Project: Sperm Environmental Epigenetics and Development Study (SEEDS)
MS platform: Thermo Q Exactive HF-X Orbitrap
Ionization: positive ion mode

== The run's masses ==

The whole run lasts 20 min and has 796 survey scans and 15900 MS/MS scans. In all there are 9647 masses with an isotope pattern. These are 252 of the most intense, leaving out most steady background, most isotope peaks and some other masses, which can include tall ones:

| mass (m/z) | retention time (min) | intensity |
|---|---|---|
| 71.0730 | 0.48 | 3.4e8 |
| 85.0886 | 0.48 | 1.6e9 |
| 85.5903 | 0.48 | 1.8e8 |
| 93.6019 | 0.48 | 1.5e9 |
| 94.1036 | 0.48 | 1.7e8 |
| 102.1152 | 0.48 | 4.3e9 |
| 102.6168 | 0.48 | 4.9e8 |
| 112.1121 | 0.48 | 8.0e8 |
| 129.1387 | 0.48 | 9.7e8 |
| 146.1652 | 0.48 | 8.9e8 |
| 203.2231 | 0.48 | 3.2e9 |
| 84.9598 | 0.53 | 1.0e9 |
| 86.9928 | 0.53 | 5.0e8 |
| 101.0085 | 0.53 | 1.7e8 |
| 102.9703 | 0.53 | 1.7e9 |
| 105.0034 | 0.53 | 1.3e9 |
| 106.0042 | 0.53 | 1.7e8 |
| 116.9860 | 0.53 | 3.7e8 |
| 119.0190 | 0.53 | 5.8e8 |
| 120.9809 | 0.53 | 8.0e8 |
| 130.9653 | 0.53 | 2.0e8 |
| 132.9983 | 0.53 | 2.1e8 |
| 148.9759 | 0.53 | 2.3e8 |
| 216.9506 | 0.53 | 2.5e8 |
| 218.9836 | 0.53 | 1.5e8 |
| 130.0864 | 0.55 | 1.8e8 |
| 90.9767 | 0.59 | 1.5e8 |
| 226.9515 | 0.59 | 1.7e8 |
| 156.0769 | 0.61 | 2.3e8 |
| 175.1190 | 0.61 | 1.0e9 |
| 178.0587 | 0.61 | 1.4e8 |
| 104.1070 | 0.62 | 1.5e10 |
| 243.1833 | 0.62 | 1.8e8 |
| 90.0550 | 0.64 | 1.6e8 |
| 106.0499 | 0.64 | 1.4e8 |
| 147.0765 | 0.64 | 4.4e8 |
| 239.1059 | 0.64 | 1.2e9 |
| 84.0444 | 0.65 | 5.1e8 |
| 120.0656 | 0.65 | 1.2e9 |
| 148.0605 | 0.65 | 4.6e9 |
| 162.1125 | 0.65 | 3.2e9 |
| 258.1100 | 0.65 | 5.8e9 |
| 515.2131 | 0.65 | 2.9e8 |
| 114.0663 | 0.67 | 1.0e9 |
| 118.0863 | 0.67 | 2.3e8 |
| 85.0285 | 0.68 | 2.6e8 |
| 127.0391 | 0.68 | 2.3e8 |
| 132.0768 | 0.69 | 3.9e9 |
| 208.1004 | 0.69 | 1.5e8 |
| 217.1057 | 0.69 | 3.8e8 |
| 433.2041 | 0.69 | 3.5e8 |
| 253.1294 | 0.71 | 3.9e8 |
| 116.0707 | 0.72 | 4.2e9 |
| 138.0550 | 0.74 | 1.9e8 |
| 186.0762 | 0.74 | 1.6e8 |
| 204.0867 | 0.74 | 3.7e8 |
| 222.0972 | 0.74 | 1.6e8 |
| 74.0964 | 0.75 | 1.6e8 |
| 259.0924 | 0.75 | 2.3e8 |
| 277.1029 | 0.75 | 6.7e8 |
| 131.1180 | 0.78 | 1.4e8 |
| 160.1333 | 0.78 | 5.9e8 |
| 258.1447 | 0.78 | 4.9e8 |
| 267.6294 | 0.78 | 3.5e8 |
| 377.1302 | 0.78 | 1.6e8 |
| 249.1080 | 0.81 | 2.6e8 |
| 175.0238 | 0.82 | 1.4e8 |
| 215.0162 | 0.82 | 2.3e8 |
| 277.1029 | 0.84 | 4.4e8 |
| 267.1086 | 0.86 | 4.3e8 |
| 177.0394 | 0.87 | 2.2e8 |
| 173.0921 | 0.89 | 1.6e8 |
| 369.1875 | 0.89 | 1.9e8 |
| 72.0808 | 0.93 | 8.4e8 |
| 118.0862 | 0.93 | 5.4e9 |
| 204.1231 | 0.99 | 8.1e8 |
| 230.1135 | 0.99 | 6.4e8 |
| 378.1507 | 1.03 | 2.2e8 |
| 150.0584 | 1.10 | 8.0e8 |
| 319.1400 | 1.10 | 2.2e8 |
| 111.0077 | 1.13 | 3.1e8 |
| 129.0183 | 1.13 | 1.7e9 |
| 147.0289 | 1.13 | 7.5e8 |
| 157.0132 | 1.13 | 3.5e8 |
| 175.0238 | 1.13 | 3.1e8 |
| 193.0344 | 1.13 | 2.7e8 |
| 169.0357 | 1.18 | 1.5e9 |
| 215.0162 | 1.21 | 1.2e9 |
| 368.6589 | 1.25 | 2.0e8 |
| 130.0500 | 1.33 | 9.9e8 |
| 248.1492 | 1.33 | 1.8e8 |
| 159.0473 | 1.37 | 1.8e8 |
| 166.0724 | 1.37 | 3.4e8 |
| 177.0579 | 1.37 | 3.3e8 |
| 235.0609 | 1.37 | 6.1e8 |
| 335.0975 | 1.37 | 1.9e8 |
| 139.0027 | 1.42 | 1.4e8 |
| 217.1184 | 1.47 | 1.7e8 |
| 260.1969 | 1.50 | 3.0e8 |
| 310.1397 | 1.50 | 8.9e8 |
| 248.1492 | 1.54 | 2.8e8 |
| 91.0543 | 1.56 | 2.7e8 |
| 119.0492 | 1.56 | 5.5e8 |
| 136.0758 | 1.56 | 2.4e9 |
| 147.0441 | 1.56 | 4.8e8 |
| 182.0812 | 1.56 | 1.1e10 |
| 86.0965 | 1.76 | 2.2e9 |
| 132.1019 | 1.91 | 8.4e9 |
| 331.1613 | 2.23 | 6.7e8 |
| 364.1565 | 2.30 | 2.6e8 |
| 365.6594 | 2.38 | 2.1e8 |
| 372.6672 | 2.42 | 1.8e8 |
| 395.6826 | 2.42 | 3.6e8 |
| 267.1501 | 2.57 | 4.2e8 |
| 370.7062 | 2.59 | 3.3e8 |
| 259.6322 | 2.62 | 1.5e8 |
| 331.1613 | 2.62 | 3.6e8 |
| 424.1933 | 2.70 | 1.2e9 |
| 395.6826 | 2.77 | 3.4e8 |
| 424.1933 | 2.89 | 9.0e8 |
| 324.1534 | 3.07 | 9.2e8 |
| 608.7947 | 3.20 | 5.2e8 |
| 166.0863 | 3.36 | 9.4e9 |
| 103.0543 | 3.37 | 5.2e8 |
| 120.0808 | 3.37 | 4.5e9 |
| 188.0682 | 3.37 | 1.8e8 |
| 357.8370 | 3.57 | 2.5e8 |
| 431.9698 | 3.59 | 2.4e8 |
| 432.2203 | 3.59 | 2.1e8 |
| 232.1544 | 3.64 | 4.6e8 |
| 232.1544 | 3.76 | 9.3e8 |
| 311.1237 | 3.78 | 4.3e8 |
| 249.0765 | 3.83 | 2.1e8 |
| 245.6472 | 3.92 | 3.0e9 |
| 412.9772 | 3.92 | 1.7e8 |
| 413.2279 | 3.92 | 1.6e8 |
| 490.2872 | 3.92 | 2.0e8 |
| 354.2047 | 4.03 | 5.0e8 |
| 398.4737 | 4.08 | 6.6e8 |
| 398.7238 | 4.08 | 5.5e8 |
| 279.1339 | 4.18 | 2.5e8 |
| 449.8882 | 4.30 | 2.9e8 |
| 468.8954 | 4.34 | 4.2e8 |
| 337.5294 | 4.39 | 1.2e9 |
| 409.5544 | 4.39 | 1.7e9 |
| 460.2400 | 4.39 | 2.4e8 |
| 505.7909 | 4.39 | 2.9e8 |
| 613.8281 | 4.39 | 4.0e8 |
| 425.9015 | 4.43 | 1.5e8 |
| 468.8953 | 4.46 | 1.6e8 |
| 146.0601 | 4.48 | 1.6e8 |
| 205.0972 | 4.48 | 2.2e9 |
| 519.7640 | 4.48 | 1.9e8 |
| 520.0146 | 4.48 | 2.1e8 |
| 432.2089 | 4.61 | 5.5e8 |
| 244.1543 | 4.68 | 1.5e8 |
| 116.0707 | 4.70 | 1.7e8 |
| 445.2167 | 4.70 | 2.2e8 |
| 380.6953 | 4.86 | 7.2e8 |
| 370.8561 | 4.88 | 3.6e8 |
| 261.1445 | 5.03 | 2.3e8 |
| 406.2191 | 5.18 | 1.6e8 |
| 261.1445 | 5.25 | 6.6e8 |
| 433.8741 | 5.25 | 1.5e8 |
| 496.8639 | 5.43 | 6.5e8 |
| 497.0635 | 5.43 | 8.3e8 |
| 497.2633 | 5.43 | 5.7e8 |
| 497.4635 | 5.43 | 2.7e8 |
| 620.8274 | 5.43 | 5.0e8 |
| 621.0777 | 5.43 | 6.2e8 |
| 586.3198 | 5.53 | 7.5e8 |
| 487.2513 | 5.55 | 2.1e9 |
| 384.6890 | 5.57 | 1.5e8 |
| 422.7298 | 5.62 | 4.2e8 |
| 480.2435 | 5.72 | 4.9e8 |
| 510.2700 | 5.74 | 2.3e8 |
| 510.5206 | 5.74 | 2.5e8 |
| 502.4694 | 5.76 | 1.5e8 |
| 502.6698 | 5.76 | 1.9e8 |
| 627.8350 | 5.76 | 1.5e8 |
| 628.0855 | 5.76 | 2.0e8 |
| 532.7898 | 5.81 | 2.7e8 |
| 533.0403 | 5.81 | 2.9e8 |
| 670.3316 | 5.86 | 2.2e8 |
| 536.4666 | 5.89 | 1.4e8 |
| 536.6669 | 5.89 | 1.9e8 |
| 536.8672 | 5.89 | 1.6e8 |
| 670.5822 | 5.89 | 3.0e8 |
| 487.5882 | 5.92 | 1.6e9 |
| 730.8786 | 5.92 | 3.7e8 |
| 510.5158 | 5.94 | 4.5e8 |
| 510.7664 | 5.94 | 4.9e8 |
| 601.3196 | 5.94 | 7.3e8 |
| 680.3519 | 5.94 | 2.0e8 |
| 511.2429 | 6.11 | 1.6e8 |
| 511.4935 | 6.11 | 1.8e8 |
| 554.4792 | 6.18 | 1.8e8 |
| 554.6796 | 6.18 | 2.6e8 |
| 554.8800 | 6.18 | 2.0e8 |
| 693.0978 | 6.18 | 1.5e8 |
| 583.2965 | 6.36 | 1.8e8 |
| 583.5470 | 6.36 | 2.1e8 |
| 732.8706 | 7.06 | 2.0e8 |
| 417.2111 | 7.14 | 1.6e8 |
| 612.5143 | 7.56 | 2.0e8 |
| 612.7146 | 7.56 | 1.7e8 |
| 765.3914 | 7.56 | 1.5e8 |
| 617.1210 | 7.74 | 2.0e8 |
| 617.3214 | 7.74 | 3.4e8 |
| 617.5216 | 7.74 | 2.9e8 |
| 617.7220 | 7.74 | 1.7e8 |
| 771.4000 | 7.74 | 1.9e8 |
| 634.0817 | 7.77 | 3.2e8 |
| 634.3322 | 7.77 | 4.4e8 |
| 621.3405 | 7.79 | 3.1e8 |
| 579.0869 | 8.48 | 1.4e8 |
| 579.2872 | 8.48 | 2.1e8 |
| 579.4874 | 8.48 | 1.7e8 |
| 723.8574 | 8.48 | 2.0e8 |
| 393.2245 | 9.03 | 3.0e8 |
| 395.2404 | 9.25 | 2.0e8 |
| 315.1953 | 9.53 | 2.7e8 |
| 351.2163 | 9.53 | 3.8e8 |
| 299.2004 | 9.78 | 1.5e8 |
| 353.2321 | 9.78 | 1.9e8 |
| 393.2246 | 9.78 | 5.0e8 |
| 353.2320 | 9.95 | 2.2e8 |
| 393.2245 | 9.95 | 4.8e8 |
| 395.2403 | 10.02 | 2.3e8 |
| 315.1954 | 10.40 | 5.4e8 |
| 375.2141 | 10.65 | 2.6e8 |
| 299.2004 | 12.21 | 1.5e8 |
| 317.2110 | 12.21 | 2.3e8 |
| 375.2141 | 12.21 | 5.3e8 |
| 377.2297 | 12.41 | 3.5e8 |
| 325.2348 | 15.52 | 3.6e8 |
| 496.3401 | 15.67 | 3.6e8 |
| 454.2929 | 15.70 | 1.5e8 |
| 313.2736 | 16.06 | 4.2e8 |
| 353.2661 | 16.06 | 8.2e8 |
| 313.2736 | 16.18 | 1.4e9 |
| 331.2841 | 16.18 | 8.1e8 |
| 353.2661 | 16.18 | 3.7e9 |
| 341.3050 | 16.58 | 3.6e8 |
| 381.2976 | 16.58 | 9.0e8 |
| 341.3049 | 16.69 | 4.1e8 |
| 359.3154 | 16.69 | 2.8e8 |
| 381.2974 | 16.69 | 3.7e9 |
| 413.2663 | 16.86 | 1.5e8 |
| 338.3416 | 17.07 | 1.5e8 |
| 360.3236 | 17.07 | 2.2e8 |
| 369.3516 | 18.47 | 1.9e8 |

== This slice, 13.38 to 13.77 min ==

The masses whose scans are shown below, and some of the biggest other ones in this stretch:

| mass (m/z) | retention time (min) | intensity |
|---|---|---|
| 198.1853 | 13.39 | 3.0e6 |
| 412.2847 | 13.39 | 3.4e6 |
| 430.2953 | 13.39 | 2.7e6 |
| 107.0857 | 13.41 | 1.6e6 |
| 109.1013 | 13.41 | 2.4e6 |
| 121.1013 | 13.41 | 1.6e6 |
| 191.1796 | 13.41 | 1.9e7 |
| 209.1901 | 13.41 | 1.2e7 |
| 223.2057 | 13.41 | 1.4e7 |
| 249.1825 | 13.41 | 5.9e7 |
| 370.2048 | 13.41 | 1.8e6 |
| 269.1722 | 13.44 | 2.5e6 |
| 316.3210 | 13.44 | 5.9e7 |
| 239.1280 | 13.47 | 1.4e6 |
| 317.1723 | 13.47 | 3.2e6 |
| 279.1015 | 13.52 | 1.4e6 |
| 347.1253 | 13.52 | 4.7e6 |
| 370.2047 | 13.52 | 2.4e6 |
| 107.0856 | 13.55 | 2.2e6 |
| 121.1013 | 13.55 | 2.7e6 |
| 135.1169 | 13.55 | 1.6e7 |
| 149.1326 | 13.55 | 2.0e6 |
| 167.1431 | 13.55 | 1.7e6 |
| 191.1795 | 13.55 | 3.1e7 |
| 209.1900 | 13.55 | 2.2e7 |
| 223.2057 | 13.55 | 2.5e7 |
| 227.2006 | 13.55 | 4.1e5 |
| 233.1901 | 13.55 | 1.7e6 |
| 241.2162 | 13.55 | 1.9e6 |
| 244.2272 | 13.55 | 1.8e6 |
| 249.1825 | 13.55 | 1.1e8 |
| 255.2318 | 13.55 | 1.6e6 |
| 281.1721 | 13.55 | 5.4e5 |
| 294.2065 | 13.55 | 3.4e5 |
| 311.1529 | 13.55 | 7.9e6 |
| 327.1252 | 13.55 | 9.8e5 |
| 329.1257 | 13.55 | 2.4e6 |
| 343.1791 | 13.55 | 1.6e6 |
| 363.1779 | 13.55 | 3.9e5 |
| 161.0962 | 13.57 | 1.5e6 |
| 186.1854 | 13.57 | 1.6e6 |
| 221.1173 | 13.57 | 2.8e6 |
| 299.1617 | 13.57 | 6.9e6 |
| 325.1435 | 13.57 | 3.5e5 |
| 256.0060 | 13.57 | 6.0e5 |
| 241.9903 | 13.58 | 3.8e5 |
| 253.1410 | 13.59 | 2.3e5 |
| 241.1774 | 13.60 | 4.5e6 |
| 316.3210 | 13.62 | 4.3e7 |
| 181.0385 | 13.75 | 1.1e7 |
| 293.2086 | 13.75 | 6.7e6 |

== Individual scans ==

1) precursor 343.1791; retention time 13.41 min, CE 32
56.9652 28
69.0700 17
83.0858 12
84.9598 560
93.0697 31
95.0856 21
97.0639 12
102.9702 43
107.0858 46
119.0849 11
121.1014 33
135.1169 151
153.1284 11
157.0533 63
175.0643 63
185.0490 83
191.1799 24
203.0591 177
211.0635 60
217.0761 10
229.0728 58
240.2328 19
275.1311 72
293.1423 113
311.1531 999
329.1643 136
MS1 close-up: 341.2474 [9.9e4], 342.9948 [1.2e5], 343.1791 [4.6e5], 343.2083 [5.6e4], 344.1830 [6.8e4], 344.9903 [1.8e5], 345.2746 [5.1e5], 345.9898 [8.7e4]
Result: Precursor loses CH4O to 311.1531. Fragments with one fitting formula: 135.1169 C10H15+. No confident formula. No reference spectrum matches.

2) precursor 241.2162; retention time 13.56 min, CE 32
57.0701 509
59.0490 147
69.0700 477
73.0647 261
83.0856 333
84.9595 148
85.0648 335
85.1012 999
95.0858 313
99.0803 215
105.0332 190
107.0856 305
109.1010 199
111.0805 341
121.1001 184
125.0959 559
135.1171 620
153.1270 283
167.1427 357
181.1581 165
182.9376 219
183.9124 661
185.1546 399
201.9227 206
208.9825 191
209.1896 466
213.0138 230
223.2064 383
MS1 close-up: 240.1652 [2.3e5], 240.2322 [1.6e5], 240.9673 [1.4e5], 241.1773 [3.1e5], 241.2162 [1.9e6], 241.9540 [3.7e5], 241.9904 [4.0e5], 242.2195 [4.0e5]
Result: The ion is C15H29O2+.
Annotated peaks:
  57.0701 C4H9+
  59.0490 C3H7O+
  69.0700 C5H9+
  73.0647 C4H9O+
  83.0856 C6H11+
  85.0648 C5H9O+
  85.1012 C6H13+
  95.0858 C7H11+
  99.0803 C6H11O+
  107.0856 C8H11+
  109.1010 C8H13+
  111.0805 C7H11O+
  125.0959 C8H13O+
  153.1270 C10H17O+ loss of C5H12O
  167.1427 C11H19O+ loss of C4H10O
  181.1581 C12H21O+ loss of C3H8O
  185.1546 C11H21O2+ loss of C4H8
  209.1896 C14H25O+ loss of CH4O
  223.2064 C15H27O+ loss of H2O

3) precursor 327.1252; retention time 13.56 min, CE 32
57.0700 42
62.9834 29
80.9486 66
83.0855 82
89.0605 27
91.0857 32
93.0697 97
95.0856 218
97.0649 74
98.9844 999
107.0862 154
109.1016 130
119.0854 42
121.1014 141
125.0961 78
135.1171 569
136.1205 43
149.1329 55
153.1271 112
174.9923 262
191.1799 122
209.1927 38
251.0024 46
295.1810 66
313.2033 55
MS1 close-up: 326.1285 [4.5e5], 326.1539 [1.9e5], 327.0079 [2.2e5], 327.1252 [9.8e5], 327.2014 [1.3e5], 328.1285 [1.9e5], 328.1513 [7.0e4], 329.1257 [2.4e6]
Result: Fragments with one fitting formula: 149.1329 C11H17+, 135.1171 C10H15+, 125.0961 C8H13O+, 121.1014 C9H13+, 109.1016 C8H13+, 107.0862 C8H11+, 97.0649 C6H9O+, 95.0856 C7H11+, 93.0697 C7H9+, 83.0855 C6H11+. No confident formula. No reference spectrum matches.

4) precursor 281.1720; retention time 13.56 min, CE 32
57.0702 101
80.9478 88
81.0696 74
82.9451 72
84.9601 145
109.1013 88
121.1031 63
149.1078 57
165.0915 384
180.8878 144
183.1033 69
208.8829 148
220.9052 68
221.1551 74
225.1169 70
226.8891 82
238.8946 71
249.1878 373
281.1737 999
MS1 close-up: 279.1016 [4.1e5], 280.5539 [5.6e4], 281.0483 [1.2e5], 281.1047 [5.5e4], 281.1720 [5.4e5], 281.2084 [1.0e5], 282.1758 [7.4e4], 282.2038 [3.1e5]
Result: Fragments with one fitting formula: 109.1013 C8H13+, 81.0696 C6H9+, 57.0702 C4H9+. No confident formula. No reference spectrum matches.

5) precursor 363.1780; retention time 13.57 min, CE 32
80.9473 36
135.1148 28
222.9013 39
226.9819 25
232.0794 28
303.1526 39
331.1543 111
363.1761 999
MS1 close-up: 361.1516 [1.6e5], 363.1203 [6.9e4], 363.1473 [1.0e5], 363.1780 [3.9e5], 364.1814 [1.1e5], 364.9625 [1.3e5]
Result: The ion is C18H28NaO6+. A better scan would help confirm this.

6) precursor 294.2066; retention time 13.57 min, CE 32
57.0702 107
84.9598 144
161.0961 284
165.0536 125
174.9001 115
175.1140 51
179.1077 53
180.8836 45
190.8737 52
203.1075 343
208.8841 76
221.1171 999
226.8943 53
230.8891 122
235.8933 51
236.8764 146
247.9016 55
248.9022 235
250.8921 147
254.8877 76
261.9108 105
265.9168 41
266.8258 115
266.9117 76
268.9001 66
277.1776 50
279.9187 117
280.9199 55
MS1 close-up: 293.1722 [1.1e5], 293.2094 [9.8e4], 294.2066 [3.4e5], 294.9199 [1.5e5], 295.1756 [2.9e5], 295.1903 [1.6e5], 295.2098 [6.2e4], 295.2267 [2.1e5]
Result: The ion is C17H28NO3+.

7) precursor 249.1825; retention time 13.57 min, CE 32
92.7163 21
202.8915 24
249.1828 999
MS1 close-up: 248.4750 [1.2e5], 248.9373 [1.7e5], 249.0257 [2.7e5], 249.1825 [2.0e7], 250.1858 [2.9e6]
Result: Likely inorganic or metal-containing ion. A better scan would help confirm this.

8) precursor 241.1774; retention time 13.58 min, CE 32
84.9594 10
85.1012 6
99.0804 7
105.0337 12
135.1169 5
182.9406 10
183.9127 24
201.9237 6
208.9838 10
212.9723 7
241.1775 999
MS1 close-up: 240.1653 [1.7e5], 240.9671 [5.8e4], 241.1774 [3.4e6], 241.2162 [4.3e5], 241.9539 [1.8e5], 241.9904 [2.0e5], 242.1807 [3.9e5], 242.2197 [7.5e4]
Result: Fragments with one fitting formula: 85.1012 C6H13+. No confident formula. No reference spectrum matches.

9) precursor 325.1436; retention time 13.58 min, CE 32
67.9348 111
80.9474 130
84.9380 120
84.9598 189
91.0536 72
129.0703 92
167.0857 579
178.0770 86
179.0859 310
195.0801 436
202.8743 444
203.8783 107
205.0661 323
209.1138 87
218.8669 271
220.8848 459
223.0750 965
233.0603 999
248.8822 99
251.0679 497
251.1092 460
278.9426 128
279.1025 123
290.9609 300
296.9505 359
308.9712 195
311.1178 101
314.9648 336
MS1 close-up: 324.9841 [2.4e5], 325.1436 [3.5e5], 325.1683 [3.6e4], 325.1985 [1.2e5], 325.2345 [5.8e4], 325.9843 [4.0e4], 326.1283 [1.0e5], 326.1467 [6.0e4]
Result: C20H21O4+; most likely C20H20O4 as [M+H]+. No structure assigned. Some main peaks are unassigned, so the spectrum may be mixed. The spectrum may be mixed.

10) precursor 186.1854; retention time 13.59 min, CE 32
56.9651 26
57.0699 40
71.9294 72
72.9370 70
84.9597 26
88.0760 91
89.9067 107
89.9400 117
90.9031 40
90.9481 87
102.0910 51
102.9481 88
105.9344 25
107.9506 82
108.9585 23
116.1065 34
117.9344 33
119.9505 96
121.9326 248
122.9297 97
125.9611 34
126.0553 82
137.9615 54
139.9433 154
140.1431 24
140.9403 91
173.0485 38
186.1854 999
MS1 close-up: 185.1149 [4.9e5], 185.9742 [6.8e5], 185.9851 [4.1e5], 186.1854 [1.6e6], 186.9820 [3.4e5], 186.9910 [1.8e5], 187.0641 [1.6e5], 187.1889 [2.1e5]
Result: Tentative composition C11H24NO+.

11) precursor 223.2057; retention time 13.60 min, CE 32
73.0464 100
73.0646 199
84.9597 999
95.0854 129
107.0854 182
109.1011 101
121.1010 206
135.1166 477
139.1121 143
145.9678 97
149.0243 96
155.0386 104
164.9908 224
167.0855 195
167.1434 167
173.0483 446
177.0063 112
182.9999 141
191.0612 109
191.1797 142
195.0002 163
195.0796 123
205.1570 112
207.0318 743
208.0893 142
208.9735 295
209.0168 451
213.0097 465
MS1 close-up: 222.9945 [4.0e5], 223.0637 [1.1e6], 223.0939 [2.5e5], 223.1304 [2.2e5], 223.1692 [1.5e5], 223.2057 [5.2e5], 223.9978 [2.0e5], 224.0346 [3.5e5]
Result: Fragments with one fitting formula: 167.1434 C11H19O+, 139.1121 C9H15O+, 135.1166 C10H15+, 121.1010 C9H13+, 109.1011 C8H13+, 107.0854 C8H11+, 95.0854 C7H11+, 73.0646 C4H9O+. No confident formula. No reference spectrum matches. The spectrum may be mixed.

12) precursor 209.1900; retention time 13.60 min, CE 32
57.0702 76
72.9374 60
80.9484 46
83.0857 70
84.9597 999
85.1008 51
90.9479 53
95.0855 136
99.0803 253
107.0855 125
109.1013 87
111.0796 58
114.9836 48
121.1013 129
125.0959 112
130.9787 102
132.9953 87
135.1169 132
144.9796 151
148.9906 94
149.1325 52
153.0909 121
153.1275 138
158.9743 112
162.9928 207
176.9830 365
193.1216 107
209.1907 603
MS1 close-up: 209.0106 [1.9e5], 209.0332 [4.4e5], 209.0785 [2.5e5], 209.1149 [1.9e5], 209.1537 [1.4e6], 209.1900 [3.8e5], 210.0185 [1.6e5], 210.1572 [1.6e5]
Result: Tentative composition C14H25O+. The spectrum may be mixed.

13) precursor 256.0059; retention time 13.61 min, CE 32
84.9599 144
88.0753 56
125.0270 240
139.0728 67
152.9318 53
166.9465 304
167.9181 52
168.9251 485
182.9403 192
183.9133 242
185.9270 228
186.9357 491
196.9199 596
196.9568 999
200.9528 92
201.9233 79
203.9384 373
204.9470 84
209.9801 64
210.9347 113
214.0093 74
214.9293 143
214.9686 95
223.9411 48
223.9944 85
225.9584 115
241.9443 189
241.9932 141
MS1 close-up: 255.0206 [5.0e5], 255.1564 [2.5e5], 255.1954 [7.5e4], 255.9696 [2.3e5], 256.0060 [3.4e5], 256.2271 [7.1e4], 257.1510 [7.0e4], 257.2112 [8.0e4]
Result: Likely inorganic or metal-containing ion. The spectrum may be mixed.

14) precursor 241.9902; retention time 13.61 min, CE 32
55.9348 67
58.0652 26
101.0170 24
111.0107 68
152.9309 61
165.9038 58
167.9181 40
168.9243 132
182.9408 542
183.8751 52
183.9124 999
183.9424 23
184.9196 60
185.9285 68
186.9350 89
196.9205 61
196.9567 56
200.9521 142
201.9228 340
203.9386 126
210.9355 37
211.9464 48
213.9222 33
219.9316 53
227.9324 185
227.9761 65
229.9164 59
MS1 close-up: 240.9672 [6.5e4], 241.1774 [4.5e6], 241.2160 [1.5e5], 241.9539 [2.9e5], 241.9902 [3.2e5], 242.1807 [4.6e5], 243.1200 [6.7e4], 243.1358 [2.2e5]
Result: Likely inorganic or metal-containing ion. The spectrum may be mixed.

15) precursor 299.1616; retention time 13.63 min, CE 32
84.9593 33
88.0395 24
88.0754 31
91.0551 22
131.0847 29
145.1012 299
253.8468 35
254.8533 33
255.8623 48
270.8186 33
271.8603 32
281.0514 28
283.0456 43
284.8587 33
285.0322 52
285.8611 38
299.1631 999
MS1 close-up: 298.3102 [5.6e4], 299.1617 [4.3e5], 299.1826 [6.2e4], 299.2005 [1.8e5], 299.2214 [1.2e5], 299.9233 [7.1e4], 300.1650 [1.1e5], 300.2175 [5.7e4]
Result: The ion is C17H24NaO3+. Another ion of the same compound would help confirm this.

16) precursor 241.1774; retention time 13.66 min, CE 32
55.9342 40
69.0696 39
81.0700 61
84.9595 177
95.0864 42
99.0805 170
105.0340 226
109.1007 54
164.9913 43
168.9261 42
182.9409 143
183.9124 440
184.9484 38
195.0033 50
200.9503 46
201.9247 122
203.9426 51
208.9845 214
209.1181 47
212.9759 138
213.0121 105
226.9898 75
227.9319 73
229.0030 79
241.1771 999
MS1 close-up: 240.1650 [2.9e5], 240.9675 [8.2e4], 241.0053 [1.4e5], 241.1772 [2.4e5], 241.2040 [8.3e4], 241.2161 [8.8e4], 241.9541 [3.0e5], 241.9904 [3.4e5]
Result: Fragments with one fitting formula: 109.1007 C8H13+. No confident formula. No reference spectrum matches. The spectrum may be mixed.

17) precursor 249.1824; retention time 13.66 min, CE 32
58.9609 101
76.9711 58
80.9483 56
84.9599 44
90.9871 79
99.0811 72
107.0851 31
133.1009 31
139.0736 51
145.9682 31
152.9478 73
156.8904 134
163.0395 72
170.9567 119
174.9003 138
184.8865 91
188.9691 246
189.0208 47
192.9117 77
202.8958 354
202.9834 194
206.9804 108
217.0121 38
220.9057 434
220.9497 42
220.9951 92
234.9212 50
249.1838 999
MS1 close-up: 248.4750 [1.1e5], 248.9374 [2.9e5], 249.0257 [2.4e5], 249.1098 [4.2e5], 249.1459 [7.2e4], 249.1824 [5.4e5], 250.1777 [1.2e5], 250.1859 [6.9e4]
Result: Likely inorganic or metal-containing ion. The spectrum may be mixed.

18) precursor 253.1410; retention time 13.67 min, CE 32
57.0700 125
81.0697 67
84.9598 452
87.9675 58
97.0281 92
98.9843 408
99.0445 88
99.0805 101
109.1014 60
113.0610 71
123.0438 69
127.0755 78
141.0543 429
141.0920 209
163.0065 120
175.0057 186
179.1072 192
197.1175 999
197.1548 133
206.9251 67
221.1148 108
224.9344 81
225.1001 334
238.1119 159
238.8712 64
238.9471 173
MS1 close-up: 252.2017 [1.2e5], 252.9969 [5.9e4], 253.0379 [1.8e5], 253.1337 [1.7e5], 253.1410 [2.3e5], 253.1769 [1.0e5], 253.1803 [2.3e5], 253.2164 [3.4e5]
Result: Fragments with one fitting formula: 127.0755 C7H11O2+, 109.1014 C8H13+, 99.0805 C6H11O+, 99.0445 C5H7O2+, 81.0697 C6H9+, 57.0700 C4H9+. No confident formula. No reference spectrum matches. The spectrum may be mixed.

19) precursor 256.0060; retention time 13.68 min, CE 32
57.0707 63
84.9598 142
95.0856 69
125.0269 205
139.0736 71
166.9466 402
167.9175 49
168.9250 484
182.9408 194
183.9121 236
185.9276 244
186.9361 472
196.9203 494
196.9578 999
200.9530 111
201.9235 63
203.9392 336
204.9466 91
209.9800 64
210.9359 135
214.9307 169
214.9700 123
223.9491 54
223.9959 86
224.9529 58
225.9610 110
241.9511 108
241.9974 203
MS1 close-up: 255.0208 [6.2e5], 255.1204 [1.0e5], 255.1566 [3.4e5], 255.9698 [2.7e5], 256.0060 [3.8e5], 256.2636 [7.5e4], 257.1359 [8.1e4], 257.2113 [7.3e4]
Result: Likely inorganic or metal-containing ion. The spectrum may be mixed.

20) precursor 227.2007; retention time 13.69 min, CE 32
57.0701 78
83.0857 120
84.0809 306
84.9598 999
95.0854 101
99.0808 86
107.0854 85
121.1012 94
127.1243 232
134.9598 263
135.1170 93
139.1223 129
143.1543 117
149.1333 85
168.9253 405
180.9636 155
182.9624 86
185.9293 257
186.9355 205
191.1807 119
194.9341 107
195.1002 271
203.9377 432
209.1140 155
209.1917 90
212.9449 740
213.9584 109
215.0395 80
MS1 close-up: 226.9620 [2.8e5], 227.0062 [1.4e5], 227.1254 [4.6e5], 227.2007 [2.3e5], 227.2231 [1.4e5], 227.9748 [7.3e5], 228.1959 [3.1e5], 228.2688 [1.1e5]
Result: Fragments with one fitting formula: 99.0808 C6H11O+, 95.0854 C7H11+, 83.0857 C6H11+, 57.0701 C4H9+. No confident formula. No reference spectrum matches. The spectrum may be mixed.

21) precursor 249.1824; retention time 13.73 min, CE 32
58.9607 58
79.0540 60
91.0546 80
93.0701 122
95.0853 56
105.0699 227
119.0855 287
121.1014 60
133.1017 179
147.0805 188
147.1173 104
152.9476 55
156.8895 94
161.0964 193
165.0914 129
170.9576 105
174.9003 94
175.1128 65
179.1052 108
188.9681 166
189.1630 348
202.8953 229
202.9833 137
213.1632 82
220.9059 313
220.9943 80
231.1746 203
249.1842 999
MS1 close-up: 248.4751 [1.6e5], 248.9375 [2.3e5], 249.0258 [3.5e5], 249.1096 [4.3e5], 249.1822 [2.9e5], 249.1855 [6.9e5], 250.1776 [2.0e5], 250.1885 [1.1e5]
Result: The ion is C16H25O2+.
Annotated peaks:
  79.0540 C6H7+
  91.0546 C7H7+
  93.0701 C7H9+
  95.0853 C7H11+
  105.0699 C8H9+
  119.0855 C9H11+
  121.1014 C9H13+
  133.1017 C10H13+
  147.0805 C10H11O+
  147.1173 C11H15+
  161.0964 C11H13O+ loss of C5H12O
  165.0914 C10H13O2+ loss of C6H12
  175.1128 C12H15O+ loss of C4H10O
  189.1630 C14H21+ loss of C2H4O2
  213.1632 C16H21+ loss of 2 H2O
  231.1746 C16H23O+ loss of H2O
  249.1842 precursor

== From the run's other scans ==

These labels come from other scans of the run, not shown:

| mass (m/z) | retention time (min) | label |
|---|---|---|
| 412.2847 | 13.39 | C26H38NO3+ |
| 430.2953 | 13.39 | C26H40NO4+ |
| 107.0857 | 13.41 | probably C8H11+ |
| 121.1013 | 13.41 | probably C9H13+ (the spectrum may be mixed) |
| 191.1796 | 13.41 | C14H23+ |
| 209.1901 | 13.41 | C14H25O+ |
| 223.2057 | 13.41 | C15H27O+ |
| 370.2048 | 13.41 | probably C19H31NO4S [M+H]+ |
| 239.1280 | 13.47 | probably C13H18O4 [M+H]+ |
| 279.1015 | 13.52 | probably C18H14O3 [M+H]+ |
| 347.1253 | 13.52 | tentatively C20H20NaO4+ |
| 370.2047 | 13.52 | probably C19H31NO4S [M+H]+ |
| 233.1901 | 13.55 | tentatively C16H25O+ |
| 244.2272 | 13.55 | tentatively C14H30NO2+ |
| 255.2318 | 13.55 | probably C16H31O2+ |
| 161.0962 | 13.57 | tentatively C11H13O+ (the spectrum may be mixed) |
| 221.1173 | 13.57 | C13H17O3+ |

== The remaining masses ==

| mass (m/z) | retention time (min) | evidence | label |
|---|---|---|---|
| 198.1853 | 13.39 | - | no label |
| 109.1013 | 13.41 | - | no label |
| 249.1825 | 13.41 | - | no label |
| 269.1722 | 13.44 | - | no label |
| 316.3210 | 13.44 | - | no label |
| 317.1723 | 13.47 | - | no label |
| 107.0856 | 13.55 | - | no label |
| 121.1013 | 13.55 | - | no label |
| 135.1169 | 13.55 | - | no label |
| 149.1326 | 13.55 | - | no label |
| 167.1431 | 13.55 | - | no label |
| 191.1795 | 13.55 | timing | probably [M+H-2H2O]+ of the molecule that gives 244.2272 (tentatively C14H26O2) |
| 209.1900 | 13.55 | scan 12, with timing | probably [M+H-H2O]+ of the molecule that gives 244.2272 (tentatively C14H26O2) |
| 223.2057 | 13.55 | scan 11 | no label |
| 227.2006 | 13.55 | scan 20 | no label |
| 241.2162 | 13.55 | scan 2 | C15H29O2+ |
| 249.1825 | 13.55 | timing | probably [M+Na]+ of the molecule that gives 244.2272 (tentatively C14H26O2) |
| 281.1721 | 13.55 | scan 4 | no label |
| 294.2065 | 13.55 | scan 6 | probably C17H28NO3+ |
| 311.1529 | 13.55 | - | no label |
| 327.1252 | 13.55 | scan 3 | no label |
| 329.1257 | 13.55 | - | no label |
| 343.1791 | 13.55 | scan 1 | no label |
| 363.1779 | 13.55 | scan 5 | probably C18H28NaO6+ |
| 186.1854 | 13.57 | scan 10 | tentatively C11H24NO+ |
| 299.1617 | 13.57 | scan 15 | probably C17H24NaO3+ |
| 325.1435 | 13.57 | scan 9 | probably C20H20O4 [M+H]+ (the spectrum may be mixed) |
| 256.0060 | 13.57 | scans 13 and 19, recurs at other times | probably an inorganic or metal-containing ion (perhaps background, or a peak's tail) |
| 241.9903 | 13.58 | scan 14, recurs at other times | probably an inorganic or metal-containing ion (perhaps background, or a peak's tail) |
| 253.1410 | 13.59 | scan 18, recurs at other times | no label (perhaps background, or a peak's tail) |
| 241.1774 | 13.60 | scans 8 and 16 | no label |
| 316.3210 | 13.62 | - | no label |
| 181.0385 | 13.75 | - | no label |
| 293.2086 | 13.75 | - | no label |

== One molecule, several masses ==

- At 13.55 min, 4 masses probably come from one molecule, C14H26O2: 244.2272 [M+NH4]+, 249.1825 [M+Na]+, 209.1900 [M+H-H2O]+ and 191.1795 [M+H-2H2O]+.